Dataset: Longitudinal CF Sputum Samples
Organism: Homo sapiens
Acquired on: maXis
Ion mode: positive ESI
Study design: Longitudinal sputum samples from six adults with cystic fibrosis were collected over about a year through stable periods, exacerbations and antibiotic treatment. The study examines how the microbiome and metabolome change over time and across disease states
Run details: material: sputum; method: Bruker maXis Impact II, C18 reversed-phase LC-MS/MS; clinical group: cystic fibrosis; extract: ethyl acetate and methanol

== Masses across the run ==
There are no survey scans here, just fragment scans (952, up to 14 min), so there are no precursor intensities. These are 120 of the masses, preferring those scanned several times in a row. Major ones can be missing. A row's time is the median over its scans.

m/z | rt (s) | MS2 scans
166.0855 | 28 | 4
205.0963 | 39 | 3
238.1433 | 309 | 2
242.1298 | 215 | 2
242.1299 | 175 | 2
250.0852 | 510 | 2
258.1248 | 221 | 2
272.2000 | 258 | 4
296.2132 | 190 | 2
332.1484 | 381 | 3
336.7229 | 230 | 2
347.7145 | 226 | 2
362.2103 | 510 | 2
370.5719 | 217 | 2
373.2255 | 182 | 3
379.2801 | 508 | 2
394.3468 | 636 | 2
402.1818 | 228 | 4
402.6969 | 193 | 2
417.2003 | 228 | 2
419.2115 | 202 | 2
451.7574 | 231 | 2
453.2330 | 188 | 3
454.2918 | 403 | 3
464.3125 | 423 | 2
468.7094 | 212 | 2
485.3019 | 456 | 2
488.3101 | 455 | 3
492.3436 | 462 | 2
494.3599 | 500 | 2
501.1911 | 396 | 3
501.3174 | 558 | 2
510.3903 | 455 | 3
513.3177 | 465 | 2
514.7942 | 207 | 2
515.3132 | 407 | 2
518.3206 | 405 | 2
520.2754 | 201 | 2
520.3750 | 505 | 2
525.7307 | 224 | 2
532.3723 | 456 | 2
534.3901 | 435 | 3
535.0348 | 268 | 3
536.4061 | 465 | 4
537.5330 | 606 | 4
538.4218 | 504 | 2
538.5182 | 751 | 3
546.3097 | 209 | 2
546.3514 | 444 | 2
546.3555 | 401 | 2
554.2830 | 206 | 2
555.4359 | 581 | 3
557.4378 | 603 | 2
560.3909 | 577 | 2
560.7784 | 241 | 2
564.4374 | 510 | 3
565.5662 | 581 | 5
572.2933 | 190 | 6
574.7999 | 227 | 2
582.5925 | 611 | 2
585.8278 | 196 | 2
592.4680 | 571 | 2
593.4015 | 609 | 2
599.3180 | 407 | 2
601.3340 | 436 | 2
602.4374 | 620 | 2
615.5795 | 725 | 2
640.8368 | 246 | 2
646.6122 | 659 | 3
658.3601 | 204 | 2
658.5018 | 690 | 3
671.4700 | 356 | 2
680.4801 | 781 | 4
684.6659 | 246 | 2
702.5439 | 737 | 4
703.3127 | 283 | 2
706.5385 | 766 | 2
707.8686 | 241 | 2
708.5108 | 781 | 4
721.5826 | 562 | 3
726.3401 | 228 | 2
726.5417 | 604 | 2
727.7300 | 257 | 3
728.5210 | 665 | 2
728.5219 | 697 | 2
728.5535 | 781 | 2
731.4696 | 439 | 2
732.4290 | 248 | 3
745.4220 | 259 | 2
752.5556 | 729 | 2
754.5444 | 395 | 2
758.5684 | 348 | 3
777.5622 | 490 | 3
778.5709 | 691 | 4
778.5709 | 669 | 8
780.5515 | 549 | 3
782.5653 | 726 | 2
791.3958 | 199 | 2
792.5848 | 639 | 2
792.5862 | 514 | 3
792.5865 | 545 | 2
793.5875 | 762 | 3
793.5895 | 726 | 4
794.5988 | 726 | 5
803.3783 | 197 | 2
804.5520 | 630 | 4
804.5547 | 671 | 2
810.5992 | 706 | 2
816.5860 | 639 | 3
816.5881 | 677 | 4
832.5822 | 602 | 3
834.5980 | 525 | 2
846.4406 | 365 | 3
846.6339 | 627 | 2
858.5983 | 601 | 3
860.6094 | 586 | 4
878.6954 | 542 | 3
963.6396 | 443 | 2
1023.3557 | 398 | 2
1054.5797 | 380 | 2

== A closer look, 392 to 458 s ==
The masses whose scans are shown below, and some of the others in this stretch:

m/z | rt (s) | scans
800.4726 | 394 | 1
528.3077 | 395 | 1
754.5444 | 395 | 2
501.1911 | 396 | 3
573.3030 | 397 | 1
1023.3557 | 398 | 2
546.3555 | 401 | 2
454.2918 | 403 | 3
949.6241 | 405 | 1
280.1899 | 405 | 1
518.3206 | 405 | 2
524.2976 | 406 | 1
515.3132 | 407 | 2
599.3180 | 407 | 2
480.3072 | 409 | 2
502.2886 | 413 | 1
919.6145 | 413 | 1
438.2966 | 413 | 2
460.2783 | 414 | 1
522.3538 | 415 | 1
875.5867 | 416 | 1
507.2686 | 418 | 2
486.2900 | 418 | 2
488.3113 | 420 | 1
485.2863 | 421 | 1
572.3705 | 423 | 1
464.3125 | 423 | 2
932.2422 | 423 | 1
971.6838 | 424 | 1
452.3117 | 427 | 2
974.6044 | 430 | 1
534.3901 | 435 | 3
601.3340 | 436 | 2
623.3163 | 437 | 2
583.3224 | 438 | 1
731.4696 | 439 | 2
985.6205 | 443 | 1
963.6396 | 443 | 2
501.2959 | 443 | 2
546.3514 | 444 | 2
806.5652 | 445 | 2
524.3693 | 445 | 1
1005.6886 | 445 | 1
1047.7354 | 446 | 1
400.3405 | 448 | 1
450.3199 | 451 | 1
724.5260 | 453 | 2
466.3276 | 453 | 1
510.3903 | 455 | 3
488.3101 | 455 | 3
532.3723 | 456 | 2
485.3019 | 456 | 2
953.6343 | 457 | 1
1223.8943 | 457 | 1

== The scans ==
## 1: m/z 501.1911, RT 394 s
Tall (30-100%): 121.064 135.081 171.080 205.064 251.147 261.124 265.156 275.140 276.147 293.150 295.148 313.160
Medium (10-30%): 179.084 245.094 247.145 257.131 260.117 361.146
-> [M+H]+ of C25H31F3O5S. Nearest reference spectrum Fluticasone propionate, CCC(=O)OC1(C(=O)SCF)C(C)CC2C3CC(F)C4=CC(=O)C=CC4(C)C3(F)C(O)CC21C; the fit is partial, so an isomer is as likely. (Lipids and lipid-like molecules > Steroids and steroid derivatives).
Peak assignments: 361.146 = C17H26FO5S+ | 275.140 = C20H19O+ | 265.156 = C19H21O+ | 261.124 = C19H17O+ | 260.117 = C19H16O+• | 257.131 = C20H17+ | 251.147 = C12H24FO2S+ | 247.145 = C19H19+ | 245.094 = C18H13O+ | 179.084 = C14H11+ | 135.081 = C6H12FO2+ | 121.064 = C8H9O+

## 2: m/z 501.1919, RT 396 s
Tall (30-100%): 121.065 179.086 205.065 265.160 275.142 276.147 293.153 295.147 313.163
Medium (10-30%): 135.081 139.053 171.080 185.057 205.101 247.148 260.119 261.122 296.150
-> Tentative: Fluticasone propionate (C25H31F3O5S, [M+H]+), CCC(=O)OC1(C(=O)SCF)C(C)CC2C3CC(F)C4=CC(=O)C=CC4(C)C3(F)C(O)CC21C, or a close isomer. Class: Lipids and lipid-like molecules / Steroids and steroid derivatives.
Peak assignments: 313.163 = C14H27F2O3S+ | 247.148 = C16H20FO+ | 185.057 = C10H8F3+ | 139.053 = C11H7+ | 135.081 = C6H12FO2+ | 121.065 = C5H10FO2+

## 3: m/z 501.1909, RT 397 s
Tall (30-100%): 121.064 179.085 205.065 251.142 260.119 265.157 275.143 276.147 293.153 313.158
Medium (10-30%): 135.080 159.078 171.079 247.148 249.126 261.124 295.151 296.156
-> Putatively Fluticasone propionate (C25H31F3O5S, [M+H]+): CCC(=O)OC1(C(=O)SCF)C(C)CC2C3CC(F)C4=CC(=O)C=CC4(C)C3(F)C(O)CC21C. (Lipids and lipid-like molecules / Steroids and steroid derivatives).
Peak assignments: 261.124 = C19H17O+ | 251.142 = C15H20FO2+ | 179.085 = C11H12FO+ | 171.079 = C12H11O+ | 121.064 = C8H9O+

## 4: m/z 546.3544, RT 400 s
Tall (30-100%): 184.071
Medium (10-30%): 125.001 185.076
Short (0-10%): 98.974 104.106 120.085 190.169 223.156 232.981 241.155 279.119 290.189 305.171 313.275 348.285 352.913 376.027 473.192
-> Fragments are those of a lysophosphatidylcholine. Mass fits LPC 20:3, C28H52NO7P, as [M+H]+. The chain is known only by its carbons and double bonds.
Peak assignments: 104.106 = C5H14NO+

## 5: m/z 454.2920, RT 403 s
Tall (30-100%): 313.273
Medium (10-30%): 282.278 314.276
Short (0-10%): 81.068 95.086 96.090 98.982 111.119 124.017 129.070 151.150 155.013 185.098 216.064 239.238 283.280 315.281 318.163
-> Fragments are those of a lysophosphatidylethanolamine. Mass fits LPE 16:0, C21H44NO7P, as [M+H]+. Branching and the place of the chain on the backbone are not determined.
Peak assignments: 313.273 = C19H37O3+ | 282.278 = C18H36NO+

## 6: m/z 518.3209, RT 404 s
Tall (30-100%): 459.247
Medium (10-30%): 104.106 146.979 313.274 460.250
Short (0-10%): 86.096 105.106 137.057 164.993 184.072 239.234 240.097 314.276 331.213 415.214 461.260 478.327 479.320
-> [M+Na]+ of LPC 16:0, C24H50NO7P. Estimated probability 0.96.
Peak assignments: 459.247 = C21H41NaO7P+ loss of C3H9N | 313.274 = C22H35N+• | 104.106 = C5H14NO+

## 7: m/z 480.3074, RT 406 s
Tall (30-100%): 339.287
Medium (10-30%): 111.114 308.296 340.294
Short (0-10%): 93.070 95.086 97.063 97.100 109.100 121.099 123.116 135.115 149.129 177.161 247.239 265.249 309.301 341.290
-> Level 3: LPE 18:1 | C23H46NO7P | [M+H]+. Double-bond position and branching are not determined.
Peak assignments: 339.287 = C21H39O3+ | 247.239 = C18H31+ | 109.100 = C8H13+ | 97.100 = C7H13+ | 95.086 = C7H11+

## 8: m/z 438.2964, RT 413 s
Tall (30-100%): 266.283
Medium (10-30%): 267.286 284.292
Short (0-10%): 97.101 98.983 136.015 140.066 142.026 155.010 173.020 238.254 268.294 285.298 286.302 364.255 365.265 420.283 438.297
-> Tentative: LPE O-16:1 (C21H44NO6P, [M+H]+). Class: ether lysophosphatidylethanolamine.
Peak assignments: 438.297 = precursor | 420.283 = C21H43NO5P+ loss of H2O | 284.292 = C18H38NO+ | 266.283 = C18H36N+ | 155.010 = C3H8O5P+ | 142.026 = C2H9NO4P+ | 98.983 = H4O4P+ | 97.101 = C7H13+

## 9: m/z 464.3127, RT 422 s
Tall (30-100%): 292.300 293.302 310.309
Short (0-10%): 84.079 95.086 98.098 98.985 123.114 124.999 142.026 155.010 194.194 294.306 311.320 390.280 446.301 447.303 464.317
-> Lipid LPE O-18:2 (C23H46NO6P, [M+H]+), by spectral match. The chain is known only by its carbons and double bonds. Class: ether lysophosphatidylethanolamine.
Peak assignments: 446.301 = C23H45NO5P+ loss of H2O | 310.309 = C20H40NO+

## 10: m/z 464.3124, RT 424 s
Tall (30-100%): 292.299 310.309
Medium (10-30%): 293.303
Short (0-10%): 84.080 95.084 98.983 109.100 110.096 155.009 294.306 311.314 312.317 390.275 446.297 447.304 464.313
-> Lipid LPE O-18:2 (C23H46NO6P, [M+H]+), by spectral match. Compound class: ether lysophosphatidylethanolamine.
Peak assignments: 464.313 = precursor | 390.275 = C20H41NO4P+ loss of C3H6O2 | 310.309 = C20H40NO+ | 292.299 = C20H38N+ | 155.009 = C3H8O5P+

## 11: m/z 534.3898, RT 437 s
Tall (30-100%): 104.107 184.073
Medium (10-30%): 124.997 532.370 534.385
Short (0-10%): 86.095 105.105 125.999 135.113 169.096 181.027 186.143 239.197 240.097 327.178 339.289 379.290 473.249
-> A weak lead: LPC O-20:2, C28H56NO6P, [M+H]+. A better scan would help confirm this. Estimated probability 0.60.
Peak assignments: 534.385 = precursor | 240.097 = C8H19NO5P+ | 104.107 = C5H14NO+ | 86.095 = C5H12N+

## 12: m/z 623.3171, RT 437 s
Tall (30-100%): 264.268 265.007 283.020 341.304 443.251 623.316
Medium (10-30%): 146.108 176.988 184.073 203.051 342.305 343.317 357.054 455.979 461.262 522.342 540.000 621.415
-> Losses from the precursor: C6H10O5 to 461.262, C6H12O6 to 443.251.

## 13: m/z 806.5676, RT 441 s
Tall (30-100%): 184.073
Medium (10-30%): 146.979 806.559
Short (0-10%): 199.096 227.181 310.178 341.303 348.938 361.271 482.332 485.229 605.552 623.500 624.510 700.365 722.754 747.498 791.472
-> Likely the lipid PC 38:6 (C46H80NO8P, [M+H]+). Estimated probability 0.82.
Peak assignments: 806.559 = precursor | 624.510 = C44H66NO+ | 623.500 = C41H67O4+ | 361.271 = C23H37O3+ | 341.303 = C21H41O3+ | 310.178 = C20H24NO2+ | 199.096 = C10H15O4+

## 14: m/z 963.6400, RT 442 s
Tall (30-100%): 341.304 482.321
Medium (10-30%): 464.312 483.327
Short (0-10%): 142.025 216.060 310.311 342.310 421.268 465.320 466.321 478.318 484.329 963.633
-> Composition C46H97N2O14P2+; not identified further. Estimated probability 0.95. Likely class: Glycerophospholipids.
Peak assignments: 963.633 = precursor | 465.320 = C26H46N2O3P+

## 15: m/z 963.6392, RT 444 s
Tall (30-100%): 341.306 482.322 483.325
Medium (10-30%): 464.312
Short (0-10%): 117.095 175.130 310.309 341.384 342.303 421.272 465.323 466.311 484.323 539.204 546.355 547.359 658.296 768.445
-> Composition C46H97N2O14P2+; not identified further. Estimated probability 0.95. Likely class: Glycerophospholipids.

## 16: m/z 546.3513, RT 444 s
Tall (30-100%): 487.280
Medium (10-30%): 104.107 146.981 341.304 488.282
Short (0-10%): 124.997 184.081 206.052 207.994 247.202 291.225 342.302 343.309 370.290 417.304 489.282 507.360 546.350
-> A weak lead: LPC 18:0, C26H54NO7P, [M+Na]+.

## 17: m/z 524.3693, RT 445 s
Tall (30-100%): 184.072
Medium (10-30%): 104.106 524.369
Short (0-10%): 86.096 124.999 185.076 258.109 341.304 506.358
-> Comes out with scan 16, and the two masses fit one molecule, C26H54NO7P, as [M+Na]+ there and [M+H]+ here. Fragments are those of a lysophosphatidylcholine. Mass fits LPC 18:0, C26H54NO7P, as [M+H]+. Branching and the place of the chain on the backbone are not determined.
Peak assignments: 524.369 = precursor | 341.304 = C21H41O3+ | 124.999 = C2H6O4P+ | 104.106 = C5H14NO+

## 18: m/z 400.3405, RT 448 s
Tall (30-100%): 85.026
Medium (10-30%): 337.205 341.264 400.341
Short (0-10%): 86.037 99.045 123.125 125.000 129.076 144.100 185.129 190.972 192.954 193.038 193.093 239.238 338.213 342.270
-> Lipid: CAR 16:0 (C23H45NO4, [M+H]+). The spectrum gives chain length, not branching or attachment site.
Peak assignments: 400.341 = precursor | 144.100 = C7H14NO2+

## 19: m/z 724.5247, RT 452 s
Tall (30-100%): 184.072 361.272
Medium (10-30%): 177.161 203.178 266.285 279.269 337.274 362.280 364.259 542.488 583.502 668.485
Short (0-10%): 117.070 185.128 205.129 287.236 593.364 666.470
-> Composition C41H75NO7P+; not identified further. Estimated probability 0.98. Likely class: Glycerophospholipids.
Peak assignments: 583.502 = C39H67O3+ | 542.488 = C36H64NO2+ | 361.272 = C23H37O3+ | 337.274 = C24H35N+• | 287.236 = C20H31O+ | 203.178 = C15H23+

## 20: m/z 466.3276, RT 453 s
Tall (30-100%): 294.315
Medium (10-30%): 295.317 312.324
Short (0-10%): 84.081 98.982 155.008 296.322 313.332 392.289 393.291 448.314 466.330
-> C23H49NO6P+; most likely C23H48NO6P as [M+H]+. No structure assigned. Estimated probability 0.98. Likely class: Glycerophospholipids.
Peak assignments: 466.330 = precursor | 392.289 = C20H43NO4P+ loss of C3H6O2 | 312.324 = C20H42NO+ | 294.315 = C20H40N+
Candidates for C23H48NO6P [M+H]+, with the chance of each: CCCCCCCCC=CCCCCCCCCNCCOP(=O)(O)OCC(O)CO (in silico) 0.09 | not listed 0.91

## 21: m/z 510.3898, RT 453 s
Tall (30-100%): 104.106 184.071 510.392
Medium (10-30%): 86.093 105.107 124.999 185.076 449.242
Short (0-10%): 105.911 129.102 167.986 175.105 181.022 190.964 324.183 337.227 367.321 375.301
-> C26H57NO6P+; most likely C26H56NO6P as [M+H]+. No structure assigned. Estimated probability 0.77. Likely class: Glycerophospholipids. A better scan would help confirm this.
Peak assignments: 510.392 = precursor | 124.999 = C2H6O4P+ | 104.106 = C5H14NO+

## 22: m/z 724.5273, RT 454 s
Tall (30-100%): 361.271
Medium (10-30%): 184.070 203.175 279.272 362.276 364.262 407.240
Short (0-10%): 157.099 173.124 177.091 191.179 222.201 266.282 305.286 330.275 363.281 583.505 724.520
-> Composition C41H75NO7P+; not identified further. Estimated probability 0.97. Likely class: Glycerophospholipids.
Peak assignments: 724.520 = precursor | 583.505 = C39H67O3+ | 364.262 = C25H34NO+ | 361.271 = C23H37O3+ | 266.282 = C18H36N+ | 191.179 = C14H23+ | 177.091 = C11H13O2+

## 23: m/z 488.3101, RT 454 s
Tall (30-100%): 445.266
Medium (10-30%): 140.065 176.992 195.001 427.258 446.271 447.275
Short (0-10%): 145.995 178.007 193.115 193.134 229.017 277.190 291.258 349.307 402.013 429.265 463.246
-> Comes out with scan 20, and together they fit one molecule, C23H48NO6P, as [M+H]+ there and [M+Na]+ here. A weak lead: LPE O-18:1, C23H48NO6P, [M+Na]+. Estimated probability 0.62.
Peak assignments: 445.266 = C21H43NaO6P+ loss of C2H5N | 277.190 = C14H30O3P+ | 195.001 = C3H9NaO6P+ | 176.992 = C3H7NaO5P+

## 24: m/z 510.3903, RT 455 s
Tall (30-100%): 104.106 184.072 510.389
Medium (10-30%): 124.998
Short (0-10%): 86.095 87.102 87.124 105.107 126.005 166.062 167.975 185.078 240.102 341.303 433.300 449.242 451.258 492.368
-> Likely the lipid LPC O-18:0 (C26H56NO6P, [M+H]+). Estimated probability 0.77.
Peak assignments: 510.389 = precursor | 124.998 = C2H6O4P+ | 104.106 = C5H14NO+ | 86.095 = C5H12N+

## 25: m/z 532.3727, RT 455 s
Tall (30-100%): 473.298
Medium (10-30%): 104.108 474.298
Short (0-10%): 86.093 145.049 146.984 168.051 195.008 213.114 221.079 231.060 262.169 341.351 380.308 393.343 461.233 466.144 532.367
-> Elutes with scan 24, and the two masses fit one molecule, C26H56NO6P, as [M+H]+ there and [M+Na]+ here. That would make the ion C26H56NNaO6P+.
Peak assignments: 532.367 = precursor | 473.298 = C23H47NaO6P+ loss of C3H9N
Candidates for C26H56NO6P [M+Na]+, with the chance of each: CCCCCCCCCCCCCCCCCOCC(COP(=O)([O-])OCC[N+](C)(C)C)OC 0.07 | 1-O-Hexadecyl-2-O-ethyl-glycero-3-phosphocholine, CCCCCCCCCCCCCCCCOCC(COP(=O)([O-])OCC[N+](C)(C)C)OCC 0.04 | not listed 0.89

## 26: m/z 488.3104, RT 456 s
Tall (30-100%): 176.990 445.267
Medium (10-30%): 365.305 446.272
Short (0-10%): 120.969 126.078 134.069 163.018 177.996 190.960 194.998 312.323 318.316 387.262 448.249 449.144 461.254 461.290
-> Appears at about the same time as scan 20, and the two masses fit one molecule, C23H48NO6P, as [M+H]+ there and [M+Na]+ here. That would make the ion C23H48NNaO6P+.
Peak assignments: 445.267 = C21H43NaO6P+ loss of C2H5N | 312.323 = C20H42NO+

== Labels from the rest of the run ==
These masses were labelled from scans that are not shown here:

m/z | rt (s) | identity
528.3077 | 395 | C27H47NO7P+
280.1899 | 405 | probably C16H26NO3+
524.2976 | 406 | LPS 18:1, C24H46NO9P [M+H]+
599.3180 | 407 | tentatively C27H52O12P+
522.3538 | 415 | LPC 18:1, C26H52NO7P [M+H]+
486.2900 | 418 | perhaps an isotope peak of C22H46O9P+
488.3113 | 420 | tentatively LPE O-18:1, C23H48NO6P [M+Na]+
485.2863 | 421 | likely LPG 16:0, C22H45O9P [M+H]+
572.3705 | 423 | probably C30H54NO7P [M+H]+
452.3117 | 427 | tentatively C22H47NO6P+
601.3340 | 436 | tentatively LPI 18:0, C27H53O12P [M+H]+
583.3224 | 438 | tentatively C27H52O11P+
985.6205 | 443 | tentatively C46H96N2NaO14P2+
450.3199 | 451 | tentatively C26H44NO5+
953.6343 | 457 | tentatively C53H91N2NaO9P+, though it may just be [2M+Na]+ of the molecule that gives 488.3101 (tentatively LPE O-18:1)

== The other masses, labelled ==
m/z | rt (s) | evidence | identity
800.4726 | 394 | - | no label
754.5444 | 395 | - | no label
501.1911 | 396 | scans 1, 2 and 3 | putatively Fluticasone propionate, C25H31F3O5S [M+H]+
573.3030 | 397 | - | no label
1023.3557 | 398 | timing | probably [2M+Na]+ of the molecule that gives 501.1911 (putatively Fluticasone propionate)
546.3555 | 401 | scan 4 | LPC 20:3, C28H52NO7P [M+H]+
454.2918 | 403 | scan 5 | LPE 16:0, C21H44NO7P [M+H]+
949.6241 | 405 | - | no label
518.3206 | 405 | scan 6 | LPC 16:0, C24H50NO7P [M+Na]+
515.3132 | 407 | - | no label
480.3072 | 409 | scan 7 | LPE 18:1, C23H46NO7P [M+H]+
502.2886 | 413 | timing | probably [M+Na]+ of the molecule that gives 480.3072 (LPE 18:1)
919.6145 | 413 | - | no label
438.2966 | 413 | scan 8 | tentatively LPE O-16:1 or an isomer, C21H44NO6P [M+H]+
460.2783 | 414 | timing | probably [M+Na]+ of the molecule that gives 438.2966 (tentatively LPE O-16:1 or an isomer)
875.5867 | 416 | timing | probably [2M+H]+ of the molecule that gives 438.2966 (tentatively LPE O-16:1 or an isomer)
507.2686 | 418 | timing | probably [M+Na]+ of the molecule that gives 485.2863 (likely LPG 16:0)
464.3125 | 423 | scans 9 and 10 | putatively LPE O-18:2, C23H46NO6P [M+H]+
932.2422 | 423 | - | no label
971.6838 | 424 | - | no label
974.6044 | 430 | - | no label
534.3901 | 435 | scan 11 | tentatively LPC O-20:2, C28H56NO6P [M+H]+
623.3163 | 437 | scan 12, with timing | probably [M+Na]+ of the molecule that gives 601.3340 (tentatively LPI 18:0)
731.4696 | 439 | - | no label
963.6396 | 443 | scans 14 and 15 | C46H97N2O14P2+
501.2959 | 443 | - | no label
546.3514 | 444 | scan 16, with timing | probably [M+Na]+ of the molecule that gives 524.3693 (LPC 18:0)
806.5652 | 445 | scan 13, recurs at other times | likely PC 38:6, C46H80NO8P [M+H]+ (perhaps background, or a peak's tail)
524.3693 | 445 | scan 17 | LPC 18:0, C26H54NO7P [M+H]+
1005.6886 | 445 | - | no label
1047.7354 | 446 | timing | probably [2M+H]+ of the molecule that gives 524.3693 (LPC 18:0)
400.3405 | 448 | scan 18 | CAR 16:0, C23H45NO4 [M+H]+
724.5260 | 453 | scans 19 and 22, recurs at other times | C41H75NO7P+ (perhaps background, or a peak's tail)
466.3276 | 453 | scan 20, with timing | probably [M+H]+ of the molecule that gives 488.3101 (tentatively LPE O-18:1)
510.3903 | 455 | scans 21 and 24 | likely LPC O-18:0, C26H56NO6P [M+H]+
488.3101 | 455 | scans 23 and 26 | tentatively LPE O-18:1, C23H48NO6P [M+Na]+
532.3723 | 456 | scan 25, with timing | probably [M+Na]+ of the molecule that gives 510.3903 (likely LPC O-18:0)
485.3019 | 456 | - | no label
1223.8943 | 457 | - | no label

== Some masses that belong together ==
- At 396 s, 2 masses probably come from one molecule, putatively Fluticasone propionate (C25H31F3O5S): 501.1911 [M+H]+ and 1023.3557 [2M+Na]+.
- At 409 s, 2 masses probably come from one molecule, LPE 18:1 (C23H46NO7P): 480.3072 [M+H]+ and 502.2886 [M+Na]+.
- At 413 s, 3 masses probably come from one molecule, tentatively LPE O-16:1 or an isomer (C21H44NO6P): 438.2966 [M+H]+, 460.2783 [M+Na]+ and 875.5867 [2M+H]+.
- At 421 s, 2 masses probably come from one molecule, likely LPG 16:0 (C22H45O9P): 485.2863 [M+H]+ and 507.2686 [M+Na]+.
- At 436 s, 2 masses probably come from one molecule, tentatively LPI 18:0 (C27H53O12P): 601.3340 [M+H]+ and 623.3163 [M+Na]+.
- At 445 s, 3 masses probably come from one molecule, LPC 18:0 (C26H54NO7P): 524.3693 [M+H]+, 546.3514 [M+Na]+ and 1047.7354 [2M+H]+.
- At 455 s, 2 masses probably come from one molecule, likely LPC O-18:0 (C26H56NO6P): 510.3903 [M+H]+ and 532.3723 [M+Na]+.
- At 455 s, 2 masses probably come from one molecule, tentatively LPE O-18:1 (C23H48NO6P): 488.3101 [M+Na]+ and 466.3276 [M+H]+.